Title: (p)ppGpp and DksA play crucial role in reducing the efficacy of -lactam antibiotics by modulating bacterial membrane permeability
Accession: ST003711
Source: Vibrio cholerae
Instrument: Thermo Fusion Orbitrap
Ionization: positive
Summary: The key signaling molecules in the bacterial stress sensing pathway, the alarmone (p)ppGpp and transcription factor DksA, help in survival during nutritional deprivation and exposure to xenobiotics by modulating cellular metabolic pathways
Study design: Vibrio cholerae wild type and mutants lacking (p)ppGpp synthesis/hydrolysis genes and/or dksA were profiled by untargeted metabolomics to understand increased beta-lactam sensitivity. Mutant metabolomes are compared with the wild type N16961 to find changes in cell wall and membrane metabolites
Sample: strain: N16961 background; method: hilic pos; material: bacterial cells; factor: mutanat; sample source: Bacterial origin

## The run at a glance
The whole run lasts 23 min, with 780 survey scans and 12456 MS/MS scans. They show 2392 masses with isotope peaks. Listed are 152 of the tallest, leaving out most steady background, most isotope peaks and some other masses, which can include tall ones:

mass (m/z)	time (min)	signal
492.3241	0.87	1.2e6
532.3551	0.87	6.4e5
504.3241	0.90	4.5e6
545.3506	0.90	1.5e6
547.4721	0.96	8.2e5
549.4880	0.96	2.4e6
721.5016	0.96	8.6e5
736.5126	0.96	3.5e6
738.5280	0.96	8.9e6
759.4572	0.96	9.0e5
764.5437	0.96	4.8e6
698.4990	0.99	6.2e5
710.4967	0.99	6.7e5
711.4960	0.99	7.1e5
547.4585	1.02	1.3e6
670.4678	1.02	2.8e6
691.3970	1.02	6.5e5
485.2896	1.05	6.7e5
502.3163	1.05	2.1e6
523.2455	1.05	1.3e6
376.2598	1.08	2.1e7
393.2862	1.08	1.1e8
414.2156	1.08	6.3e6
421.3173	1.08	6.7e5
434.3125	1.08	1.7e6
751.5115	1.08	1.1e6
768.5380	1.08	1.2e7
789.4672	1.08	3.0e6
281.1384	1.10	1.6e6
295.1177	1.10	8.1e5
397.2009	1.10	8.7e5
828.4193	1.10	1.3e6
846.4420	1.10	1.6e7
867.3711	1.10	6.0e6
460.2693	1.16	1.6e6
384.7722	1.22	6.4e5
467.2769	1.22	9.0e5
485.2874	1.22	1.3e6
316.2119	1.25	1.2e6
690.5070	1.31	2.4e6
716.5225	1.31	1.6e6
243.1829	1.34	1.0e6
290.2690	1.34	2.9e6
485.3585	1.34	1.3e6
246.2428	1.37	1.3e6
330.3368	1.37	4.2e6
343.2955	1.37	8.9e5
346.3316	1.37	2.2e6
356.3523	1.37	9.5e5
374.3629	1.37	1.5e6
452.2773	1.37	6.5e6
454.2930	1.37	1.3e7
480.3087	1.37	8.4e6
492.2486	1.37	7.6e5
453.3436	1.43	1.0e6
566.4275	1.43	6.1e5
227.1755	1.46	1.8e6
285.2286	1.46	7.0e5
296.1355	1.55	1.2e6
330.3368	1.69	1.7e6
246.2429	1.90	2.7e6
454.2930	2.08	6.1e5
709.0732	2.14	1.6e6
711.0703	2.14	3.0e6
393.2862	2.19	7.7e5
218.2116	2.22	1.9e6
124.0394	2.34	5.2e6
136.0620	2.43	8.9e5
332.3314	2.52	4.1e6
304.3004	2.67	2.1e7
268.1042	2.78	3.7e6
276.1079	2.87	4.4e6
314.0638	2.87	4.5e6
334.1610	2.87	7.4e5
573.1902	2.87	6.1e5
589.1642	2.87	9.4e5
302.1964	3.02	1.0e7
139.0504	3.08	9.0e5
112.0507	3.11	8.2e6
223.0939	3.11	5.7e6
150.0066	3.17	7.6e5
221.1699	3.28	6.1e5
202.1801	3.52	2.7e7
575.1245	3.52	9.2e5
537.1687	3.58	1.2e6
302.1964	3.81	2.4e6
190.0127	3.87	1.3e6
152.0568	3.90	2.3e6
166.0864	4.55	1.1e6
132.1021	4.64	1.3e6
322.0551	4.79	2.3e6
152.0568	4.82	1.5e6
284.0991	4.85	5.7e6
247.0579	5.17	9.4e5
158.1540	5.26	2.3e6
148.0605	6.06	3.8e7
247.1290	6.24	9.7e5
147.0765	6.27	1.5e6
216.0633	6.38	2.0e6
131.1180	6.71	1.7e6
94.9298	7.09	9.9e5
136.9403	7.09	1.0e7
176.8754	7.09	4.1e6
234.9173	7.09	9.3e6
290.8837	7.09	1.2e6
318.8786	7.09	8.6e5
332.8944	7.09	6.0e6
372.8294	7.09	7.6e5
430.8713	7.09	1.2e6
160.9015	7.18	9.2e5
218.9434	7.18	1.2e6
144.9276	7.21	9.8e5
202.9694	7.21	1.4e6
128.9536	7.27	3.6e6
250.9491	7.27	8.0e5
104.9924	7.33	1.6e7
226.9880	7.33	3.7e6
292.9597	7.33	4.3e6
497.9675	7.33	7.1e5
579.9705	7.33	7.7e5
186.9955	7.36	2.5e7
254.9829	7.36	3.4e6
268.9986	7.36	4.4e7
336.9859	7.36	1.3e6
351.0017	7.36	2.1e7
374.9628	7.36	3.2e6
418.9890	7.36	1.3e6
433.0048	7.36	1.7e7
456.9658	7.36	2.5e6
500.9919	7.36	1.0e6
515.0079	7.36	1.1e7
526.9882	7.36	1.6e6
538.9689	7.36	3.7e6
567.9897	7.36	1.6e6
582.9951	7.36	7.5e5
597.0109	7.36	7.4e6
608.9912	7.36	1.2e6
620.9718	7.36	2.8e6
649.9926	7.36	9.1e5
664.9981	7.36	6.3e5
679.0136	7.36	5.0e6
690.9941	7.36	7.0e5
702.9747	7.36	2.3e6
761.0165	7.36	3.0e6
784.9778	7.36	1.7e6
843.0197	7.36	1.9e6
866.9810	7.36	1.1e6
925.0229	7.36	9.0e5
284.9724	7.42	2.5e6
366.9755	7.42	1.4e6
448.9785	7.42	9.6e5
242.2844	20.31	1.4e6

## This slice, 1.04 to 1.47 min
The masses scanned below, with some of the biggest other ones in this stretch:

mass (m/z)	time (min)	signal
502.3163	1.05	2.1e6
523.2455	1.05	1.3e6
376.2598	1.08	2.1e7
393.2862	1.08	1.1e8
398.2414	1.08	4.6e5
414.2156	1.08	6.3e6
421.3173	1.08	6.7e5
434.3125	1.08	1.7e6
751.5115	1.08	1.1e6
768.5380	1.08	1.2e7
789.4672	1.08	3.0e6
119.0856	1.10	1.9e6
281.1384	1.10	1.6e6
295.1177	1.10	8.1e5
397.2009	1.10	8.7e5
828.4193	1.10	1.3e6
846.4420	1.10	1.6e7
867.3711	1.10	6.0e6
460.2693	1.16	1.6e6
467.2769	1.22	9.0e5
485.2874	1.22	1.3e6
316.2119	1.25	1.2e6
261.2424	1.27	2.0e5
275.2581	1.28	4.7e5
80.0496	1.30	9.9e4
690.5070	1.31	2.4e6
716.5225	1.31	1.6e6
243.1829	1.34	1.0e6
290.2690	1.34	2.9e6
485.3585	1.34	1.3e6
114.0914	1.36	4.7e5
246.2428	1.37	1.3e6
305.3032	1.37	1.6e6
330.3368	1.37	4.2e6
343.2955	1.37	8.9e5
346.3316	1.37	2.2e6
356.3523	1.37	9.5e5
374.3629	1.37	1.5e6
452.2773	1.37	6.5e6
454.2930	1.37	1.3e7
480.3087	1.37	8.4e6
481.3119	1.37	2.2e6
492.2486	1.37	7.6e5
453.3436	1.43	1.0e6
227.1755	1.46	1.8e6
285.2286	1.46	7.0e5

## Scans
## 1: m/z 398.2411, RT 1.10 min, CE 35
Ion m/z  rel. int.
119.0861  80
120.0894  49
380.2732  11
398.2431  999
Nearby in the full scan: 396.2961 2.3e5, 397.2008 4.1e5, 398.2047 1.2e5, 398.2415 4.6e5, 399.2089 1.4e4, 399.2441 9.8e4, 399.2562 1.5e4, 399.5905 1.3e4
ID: [M+Na]+ of C21H33N3O3, probably CC(C)(C)C(=O)Nc1cc(NC(=O)C(C)(C)C)cc(NC(=O)C(C)(C)C)c1. Another ion of the same compound would help confirm this. Estimated probability 0.70.
Peaks:
119.0861 C9H11+
398.2431 precursor

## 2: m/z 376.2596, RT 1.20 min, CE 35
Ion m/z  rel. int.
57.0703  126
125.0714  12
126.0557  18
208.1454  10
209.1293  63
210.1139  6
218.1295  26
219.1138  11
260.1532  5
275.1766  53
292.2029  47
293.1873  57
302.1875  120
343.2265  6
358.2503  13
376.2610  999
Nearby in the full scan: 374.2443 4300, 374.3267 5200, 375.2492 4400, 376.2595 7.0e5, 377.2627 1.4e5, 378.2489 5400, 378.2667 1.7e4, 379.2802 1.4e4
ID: Appears at about the same time as scan 1, and together they fit one molecule, C21H33N3O3, as [M+Na]+ there and [M+H]+ here. That would make the ion C21H34N3O3+.
Peaks:
57.0703 C4H9+
125.0714 C6H9N2O+
126.0557 C6H8NO2+
208.1454 C11H18N3O+
209.1293 C11H17N2O2+
210.1139 C11H16NO3+
218.1295 C12H16N3O+
219.1138 C12H15N2O2+
275.1766 C16H23N2O2+
292.2029 C16H26N3O2+ (C5H8O lost)
293.1873 C16H25N2O3+ (C5H9N lost)
302.1875 C17H24N3O2+ (C4H10O lost)
358.2503 C21H32N3O2+ (H2O lost)
376.2610 precursor

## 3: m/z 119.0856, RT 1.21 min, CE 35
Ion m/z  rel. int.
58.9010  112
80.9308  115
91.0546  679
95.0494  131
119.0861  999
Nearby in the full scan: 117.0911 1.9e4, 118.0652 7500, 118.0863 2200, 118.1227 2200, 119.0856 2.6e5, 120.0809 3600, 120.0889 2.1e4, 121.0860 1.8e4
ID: Ion formula C9H11+; adduct and structure open. Possibly formed in the source. Estimated probability 1.00.
Peaks:
91.0546 C7H7+ (C2H4 lost)
119.0861 precursor

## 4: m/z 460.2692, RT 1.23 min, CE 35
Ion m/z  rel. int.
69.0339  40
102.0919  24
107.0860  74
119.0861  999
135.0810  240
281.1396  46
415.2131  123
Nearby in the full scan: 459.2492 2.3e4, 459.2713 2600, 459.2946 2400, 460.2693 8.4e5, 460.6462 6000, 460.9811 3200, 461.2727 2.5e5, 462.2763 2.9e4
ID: The ion is best explained as C26H38NO6+.
Peaks:
69.0339 C4H5O+
107.0860 C8H11+
119.0861 C9H11+
135.0810 C9H11O+
281.1396 C15H21O5+
415.2131 C24H31O6+ (C2H7N lost)

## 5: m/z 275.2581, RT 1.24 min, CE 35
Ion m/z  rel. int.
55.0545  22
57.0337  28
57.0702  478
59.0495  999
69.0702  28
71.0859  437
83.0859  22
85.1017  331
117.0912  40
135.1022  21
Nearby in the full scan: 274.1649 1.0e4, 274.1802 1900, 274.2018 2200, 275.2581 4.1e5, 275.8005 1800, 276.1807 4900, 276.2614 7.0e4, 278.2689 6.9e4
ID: Ion C16H35O3+, likely [M+H]+ of C16H34O3; structure open. Estimated probability 0.99.
Chance of each structure for C16H34O3 [M+H]+:
1-(1-decoxypropan-2-yloxy)propan-2-ol, CCCCCCCCCCOCC(C)OCC(C)O: 11%
CC(C)CCCC(C)CCOCC(C)OCC(C)O (in silico): 8%
none of these: 81%
Peaks:
57.0702 C4H9+
59.0495 C3H7O+
71.0859 C5H11+
85.1017 C6H13+

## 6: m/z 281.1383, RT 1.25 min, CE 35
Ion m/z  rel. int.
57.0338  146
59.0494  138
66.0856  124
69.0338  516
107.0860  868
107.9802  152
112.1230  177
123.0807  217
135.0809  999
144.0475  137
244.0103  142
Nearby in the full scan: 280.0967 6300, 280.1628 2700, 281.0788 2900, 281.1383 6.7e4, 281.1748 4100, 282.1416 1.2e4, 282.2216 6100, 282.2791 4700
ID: Ion formula C15H21O5+; adduct and structure open. Estimated probability 0.99.
Peaks:
57.0338 C3H5O+
59.0494 C3H7O+
69.0338 C4H5O+
107.0860 C8H11+
123.0807 C8H11O+
135.0809 C9H11O+

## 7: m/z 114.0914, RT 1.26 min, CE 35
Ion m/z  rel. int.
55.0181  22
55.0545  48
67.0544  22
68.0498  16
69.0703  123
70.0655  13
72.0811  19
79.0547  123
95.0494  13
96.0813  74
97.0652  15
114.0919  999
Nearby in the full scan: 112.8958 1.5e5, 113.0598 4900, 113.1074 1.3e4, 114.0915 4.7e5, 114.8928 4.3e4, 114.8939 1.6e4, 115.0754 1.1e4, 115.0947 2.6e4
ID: Ion formula C6H12NO+; adduct and structure open. Estimated probability 1.00.
Peaks:
55.0181 C3H3O+ (C3H9N lost)
55.0545 C4H7+ (C2H5NO lost)
67.0544 C5H7+ (CH5NO lost)
68.0498 C4H6N+ (C2H6O lost)
69.0703 C5H9+ (CH3NO lost)
70.0655 C4H8N+ (C2H4O lost)
72.0811 C4H10N+ (C2H2O lost)
79.0547 C6H7+ (H2O + NH3 lost)
96.0813 C6H10N+ (H2O lost)
97.0652 C6H9O+ (NH3 lost)
114.0919 precursor

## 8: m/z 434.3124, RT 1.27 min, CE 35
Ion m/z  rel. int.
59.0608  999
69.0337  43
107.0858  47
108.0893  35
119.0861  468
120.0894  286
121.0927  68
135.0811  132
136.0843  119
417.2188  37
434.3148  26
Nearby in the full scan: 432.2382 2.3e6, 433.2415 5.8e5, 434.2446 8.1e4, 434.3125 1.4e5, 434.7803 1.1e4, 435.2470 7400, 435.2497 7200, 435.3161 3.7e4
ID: Ion formula C23H40N5O3+; adduct and structure open. Another ion of the same compound would help confirm this. Estimated probability 0.91.
Peaks:
59.0608 C2H7N2+
69.0337 C4H5O+
107.0858 C8H11+
119.0861 C9H11+
135.0811 C9H11O+
434.3148 precursor

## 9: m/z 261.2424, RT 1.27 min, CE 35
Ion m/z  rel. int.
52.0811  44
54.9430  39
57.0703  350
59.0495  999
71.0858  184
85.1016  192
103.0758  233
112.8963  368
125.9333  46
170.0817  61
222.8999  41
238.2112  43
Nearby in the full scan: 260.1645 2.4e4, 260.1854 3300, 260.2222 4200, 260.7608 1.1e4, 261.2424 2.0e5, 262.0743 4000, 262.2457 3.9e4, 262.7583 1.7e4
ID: Ion C15H33O3+, likely [M+H]+ of C15H32O3; structure open. Estimated probability 0.97.
Chance of each structure for C15H32O3 [M+H]+:
1-[2-(2-methoxyethoxy)ethoxy]decane, CCCCCCCCCCOCCOCCOC: 45%
none of these: 55%
Peaks:
57.0703 C4H9+
59.0495 C3H7O+
71.0858 C5H11+
85.1016 C6H13+
103.0758 C5H11O2+

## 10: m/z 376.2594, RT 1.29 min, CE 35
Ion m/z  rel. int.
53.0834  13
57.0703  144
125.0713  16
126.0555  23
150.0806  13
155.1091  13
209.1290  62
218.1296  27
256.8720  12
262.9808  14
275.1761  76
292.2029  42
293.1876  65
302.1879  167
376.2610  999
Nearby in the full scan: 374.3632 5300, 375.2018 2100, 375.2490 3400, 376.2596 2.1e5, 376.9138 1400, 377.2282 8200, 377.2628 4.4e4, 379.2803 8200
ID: Appears at about the same time as scan 1, and the two masses fit one molecule, C21H33N3O3, as [M+Na]+ there and [M+H]+ here. That would make the ion C21H34N3O3+.
Peaks:
57.0703 C4H9+
125.0713 C6H9N2O+
126.0555 C6H8NO2+
209.1290 C11H17N2O2+
218.1296 C12H16N3O+
275.1761 C16H23N2O2+
292.2029 C16H26N3O2+ (C5H8O lost)
293.1876 C16H25N2O3+ (C5H9N lost)
302.1879 C17H24N3O2+ (C4H10O lost)
376.2610 precursor

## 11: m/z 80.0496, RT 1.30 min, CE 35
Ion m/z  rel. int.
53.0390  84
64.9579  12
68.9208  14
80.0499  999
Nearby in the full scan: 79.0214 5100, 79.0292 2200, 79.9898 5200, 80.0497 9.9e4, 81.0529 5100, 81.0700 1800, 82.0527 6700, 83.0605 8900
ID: Ion formula C5H6N+; adduct and structure open. Estimated probability 1.00.
Peaks:
53.0390 C4H5+ (HCN lost)
80.0499 precursor

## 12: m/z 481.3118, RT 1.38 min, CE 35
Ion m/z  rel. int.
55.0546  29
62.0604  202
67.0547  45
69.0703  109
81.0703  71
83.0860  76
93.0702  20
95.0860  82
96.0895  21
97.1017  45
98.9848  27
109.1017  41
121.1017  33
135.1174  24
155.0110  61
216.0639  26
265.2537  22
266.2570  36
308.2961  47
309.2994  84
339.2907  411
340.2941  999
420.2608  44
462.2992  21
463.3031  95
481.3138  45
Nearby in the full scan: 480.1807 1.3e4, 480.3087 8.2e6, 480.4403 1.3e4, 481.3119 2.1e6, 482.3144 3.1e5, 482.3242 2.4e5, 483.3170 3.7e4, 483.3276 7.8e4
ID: Ion formula C23H47NO7P+; adduct and structure open. What was isolated is the M+1 isotope of that ion.

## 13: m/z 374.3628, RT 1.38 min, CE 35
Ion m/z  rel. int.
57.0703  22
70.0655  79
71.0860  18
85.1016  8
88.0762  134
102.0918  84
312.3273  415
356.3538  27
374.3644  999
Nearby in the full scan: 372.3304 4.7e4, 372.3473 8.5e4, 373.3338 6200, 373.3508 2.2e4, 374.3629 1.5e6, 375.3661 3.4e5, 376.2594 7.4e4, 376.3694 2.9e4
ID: [M+H]+ of C22H47NO3; a weak lead is 2-[hexadecyl-[2-(2-hydroxyethoxy)ethyl]amino]ethanol, CCCCCCCCCCCCCCCCN(CCO)CCOCCO or something close to it. Estimated probability 0.61.
Peaks:
57.0703 C4H9+
70.0655 C4H8N+
71.0860 C5H11+
88.0762 C4H10NO+
102.0918 C5H12NO+
312.3273 C20H42NO+ (C2H6O2 lost)
356.3538 C22H46NO2+ (H2O lost)
374.3644 precursor

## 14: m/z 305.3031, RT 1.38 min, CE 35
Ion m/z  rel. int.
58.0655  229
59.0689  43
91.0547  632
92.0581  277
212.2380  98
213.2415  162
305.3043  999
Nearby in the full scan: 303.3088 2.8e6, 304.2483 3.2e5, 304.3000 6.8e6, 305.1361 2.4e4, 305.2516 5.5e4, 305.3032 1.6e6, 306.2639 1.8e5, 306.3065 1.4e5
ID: [M]+ of C21H38N; a weak lead is Benzododecinium, CCCCCCCCCCCC[N+](C)(C)Cc1ccccc1 or something close to it. What was isolated is the M+1 isotope of that ion. Estimated probability 0.57.

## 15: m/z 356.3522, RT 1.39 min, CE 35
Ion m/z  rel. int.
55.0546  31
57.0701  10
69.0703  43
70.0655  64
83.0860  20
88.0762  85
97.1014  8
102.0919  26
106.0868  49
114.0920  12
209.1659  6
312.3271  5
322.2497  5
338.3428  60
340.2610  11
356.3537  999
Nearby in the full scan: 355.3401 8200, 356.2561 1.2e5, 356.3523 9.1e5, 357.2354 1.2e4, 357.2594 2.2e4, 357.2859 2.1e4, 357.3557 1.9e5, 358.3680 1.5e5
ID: Likely n-oleyldiethanolamine, CCCCCCCCC=CCCCCCCCCN(CCO)CCO or a close isomer (C22H45NO2, [M+H]+). Estimated probability 0.72.
Peaks:
55.0546 C4H7+
57.0701 C4H9+
69.0703 C5H9+
70.0655 C4H8N+
83.0860 C6H11+
88.0762 C4H10NO+
97.1014 C7H13+
102.0919 C5H12NO+
106.0868 C4H12NO2+
114.0920 C6H12NO+
312.3271 C20H42NO+ (C2H4O lost)
338.3428 C22H44NO+ (H2O lost)
356.3537 precursor

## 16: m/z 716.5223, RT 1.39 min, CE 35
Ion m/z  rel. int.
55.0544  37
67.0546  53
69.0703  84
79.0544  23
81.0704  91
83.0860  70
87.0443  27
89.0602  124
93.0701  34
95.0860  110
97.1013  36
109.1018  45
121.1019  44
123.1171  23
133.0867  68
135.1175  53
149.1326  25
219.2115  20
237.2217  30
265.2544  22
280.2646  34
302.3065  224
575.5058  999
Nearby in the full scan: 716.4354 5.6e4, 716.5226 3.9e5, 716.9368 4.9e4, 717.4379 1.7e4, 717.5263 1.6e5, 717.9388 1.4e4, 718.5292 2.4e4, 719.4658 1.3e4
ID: PE 34:2, C39H74NO8P, [M+H]+; phosphatidylethanolamine by its class-specific fragments.
Peaks:
67.0546 C5H7+
69.0703 C5H9+
81.0704 C6H9+
83.0860 C6H11+
95.0860 C7H11+
109.1018 C8H13+
121.1019 C9H13+
135.1175 C10H15+
302.3065 C18H40NO2+
575.5058 C37H67O4+

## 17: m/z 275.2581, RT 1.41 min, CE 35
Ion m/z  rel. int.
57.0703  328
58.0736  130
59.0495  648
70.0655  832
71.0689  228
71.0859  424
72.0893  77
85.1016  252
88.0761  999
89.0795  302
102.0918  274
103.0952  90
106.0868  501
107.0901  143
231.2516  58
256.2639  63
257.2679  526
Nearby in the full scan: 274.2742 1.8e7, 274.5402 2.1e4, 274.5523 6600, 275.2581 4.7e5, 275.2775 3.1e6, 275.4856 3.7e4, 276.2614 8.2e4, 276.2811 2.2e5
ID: No confident formula. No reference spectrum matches. The spectrum may be mixed.

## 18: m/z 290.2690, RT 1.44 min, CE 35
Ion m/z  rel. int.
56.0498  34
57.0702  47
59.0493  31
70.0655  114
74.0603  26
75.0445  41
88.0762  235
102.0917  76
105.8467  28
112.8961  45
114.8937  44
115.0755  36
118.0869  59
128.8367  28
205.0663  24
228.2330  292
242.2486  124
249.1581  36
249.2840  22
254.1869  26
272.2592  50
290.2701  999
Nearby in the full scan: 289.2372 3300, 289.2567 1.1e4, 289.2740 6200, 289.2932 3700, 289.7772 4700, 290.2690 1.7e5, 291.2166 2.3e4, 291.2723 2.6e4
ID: Ion formula C16H36NO3+; adduct and structure open. Estimated probability 0.97.
Peaks:
56.0498 C3H6N+
57.0702 C4H9+
59.0493 C3H7O+
70.0655 C4H8N+
74.0603 C3H8NO+
75.0445 C3H7O2+
88.0762 C4H10NO+
102.0917 C5H12NO+
115.0755 C6H11O2+
118.0869 C5H12NO2+
228.2330 C14H30NO+ (C2H6O2 lost)
242.2486 C15H32NO+ (CH4O2 lost)
272.2592 C16H34NO2+ (H2O lost)
290.2701 precursor

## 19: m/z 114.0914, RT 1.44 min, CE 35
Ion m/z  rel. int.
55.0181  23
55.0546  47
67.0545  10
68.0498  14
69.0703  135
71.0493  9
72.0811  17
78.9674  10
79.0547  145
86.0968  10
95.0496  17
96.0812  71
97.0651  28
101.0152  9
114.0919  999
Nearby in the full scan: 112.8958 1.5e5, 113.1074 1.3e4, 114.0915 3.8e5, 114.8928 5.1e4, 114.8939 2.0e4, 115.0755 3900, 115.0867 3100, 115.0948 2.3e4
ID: Ion formula C6H12NO+; adduct and structure open. Estimated probability 1.00.
Peaks:
55.0181 C3H3O+ (C3H9N lost)
55.0546 C4H7+ (C2H5NO lost)
67.0545 C5H7+ (CH5NO lost)
68.0498 C4H6N+ (C2H6O lost)
69.0703 C5H9+ (CH3NO lost)
71.0493 C4H7O+ (C2H5N lost)
72.0811 C4H10N+ (C2H2O lost)
79.0547 C6H7+ (H2O + NH3 lost)
86.0968 C5H12N+ (CO lost)
96.0812 C6H10N+ (H2O lost)
97.0651 C6H9O+ (NH3 lost)
114.0919 precursor

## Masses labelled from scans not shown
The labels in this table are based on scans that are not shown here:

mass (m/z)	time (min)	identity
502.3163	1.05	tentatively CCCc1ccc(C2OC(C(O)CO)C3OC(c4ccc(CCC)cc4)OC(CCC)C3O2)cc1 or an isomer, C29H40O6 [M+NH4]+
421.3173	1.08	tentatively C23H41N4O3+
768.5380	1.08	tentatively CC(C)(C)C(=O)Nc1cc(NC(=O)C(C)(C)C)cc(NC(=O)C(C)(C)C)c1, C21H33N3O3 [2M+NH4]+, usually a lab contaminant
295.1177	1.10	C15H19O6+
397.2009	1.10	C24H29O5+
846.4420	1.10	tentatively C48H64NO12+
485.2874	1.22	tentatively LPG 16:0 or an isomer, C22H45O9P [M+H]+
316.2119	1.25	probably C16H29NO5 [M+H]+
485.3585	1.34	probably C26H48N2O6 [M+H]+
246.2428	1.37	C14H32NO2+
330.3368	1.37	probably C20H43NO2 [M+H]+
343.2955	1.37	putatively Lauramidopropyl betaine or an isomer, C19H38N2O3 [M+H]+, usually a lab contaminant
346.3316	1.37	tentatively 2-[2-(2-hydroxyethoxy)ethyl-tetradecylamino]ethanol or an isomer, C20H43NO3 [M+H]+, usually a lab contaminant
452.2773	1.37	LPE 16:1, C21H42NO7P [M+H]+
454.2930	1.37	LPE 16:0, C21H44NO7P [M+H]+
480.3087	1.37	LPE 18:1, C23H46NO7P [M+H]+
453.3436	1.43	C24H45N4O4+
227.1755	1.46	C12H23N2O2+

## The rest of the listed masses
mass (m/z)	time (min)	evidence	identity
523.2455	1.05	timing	probably [M+K]+ of the molecule that gives 502.3163 (C29H40O6)
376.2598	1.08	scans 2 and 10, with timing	probably [M+H]+ of the molecule that gives 398.2414 (C21H33N3O3), usually a lab contaminant
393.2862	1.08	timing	probably [M+NH4]+ of the molecule that gives 398.2414 (C21H33N3O3), usually a lab contaminant
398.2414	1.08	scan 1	likely CC(C)(C)C(=O)Nc1cc(NC(=O)C(C)(C)C)cc(NC(=O)C(C)(C)C)c1, C21H33N3O3 [M+Na]+, usually a lab contaminant
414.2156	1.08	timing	probably [M+K]+ of the molecule that gives 398.2414 (C21H33N3O3), usually a lab contaminant
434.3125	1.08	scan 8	probably C23H40N5O3+
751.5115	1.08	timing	probably [2M+H]+ of the molecule that gives 398.2414 (C21H33N3O3), usually a lab contaminant
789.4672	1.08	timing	probably [2M+K]+ of the molecule that gives 398.2414 (C21H33N3O3), usually a lab contaminant
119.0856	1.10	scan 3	C9H11+
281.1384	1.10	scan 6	C15H21O5+
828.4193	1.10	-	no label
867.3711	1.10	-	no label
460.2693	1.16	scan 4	C26H38NO6+
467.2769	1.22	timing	probably [M+H-H2O]+ of the molecule that gives 485.2874 (tentatively LPG 16:0 or an isomer)
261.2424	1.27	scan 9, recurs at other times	probably C15H32O3 [M+H]+ (perhaps background, or a peak's tail)
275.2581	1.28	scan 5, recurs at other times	probably C16H34O3 [M+H]+ (perhaps background, or a peak's tail)
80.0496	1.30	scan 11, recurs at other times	C5H6N+ (perhaps background, or a peak's tail)
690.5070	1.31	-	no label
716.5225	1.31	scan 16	PE 34:2, C39H74NO8P [M+H]+
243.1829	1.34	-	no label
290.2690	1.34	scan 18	C16H36NO3+
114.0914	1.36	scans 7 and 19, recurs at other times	C6H12NO+ (perhaps background, or a peak's tail)
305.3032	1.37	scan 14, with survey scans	probably an isotope peak of 302.3055
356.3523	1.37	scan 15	likely n-oleyldiethanolamine or an isomer, C22H45NO2 [M+H]+, usually a lab contaminant
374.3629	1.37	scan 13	tentatively 2-[hexadecyl-[2-(2-hydroxyethoxy)ethyl]amino]ethanol or an isomer, C22H47NO3 [M+H]+, usually a lab contaminant
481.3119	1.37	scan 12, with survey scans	probably an isotope peak of 480.3087
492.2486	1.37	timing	probably [M+K]+ of the molecule that gives 454.2930 (LPE 16:0)
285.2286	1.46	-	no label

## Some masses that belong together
- At 1.05 min, 2 masses probably come from one molecule, tentatively CCCc1ccc(C2OC(C(O)CO)C3OC(c4ccc(CCC)cc4)OC(CCC)C3O2)cc1 or an isomer (C29H40O6): 502.3163 [M+NH4]+ and 523.2455 [M+K]+.
- At 1.08 min, 6 masses probably come from one molecule, likely CC(C)(C)C(=O)Nc1cc(NC(=O)C(C)(C)C)cc(NC(=O)C(C)(C)C)c1 (C21H33N3O3), usually a lab contaminant: 398.2414 [M+Na]+, 376.2598 [M+H]+, 393.2862 [M+NH4]+, 414.2156 [M+K]+, 751.5115 [2M+H]+ and 789.4672 [2M+K]+.
- At 1.22 min, 2 masses probably come from one molecule, tentatively LPG 16:0 or an isomer (C22H45O9P): 485.2874 [M+H]+ and 467.2769 [M+H-H2O]+.
- At 1.37 min, 2 masses probably come from one molecule, LPE 16:0 (C21H44NO7P): 454.2930 [M+H]+ and 492.2486 [M+K]+.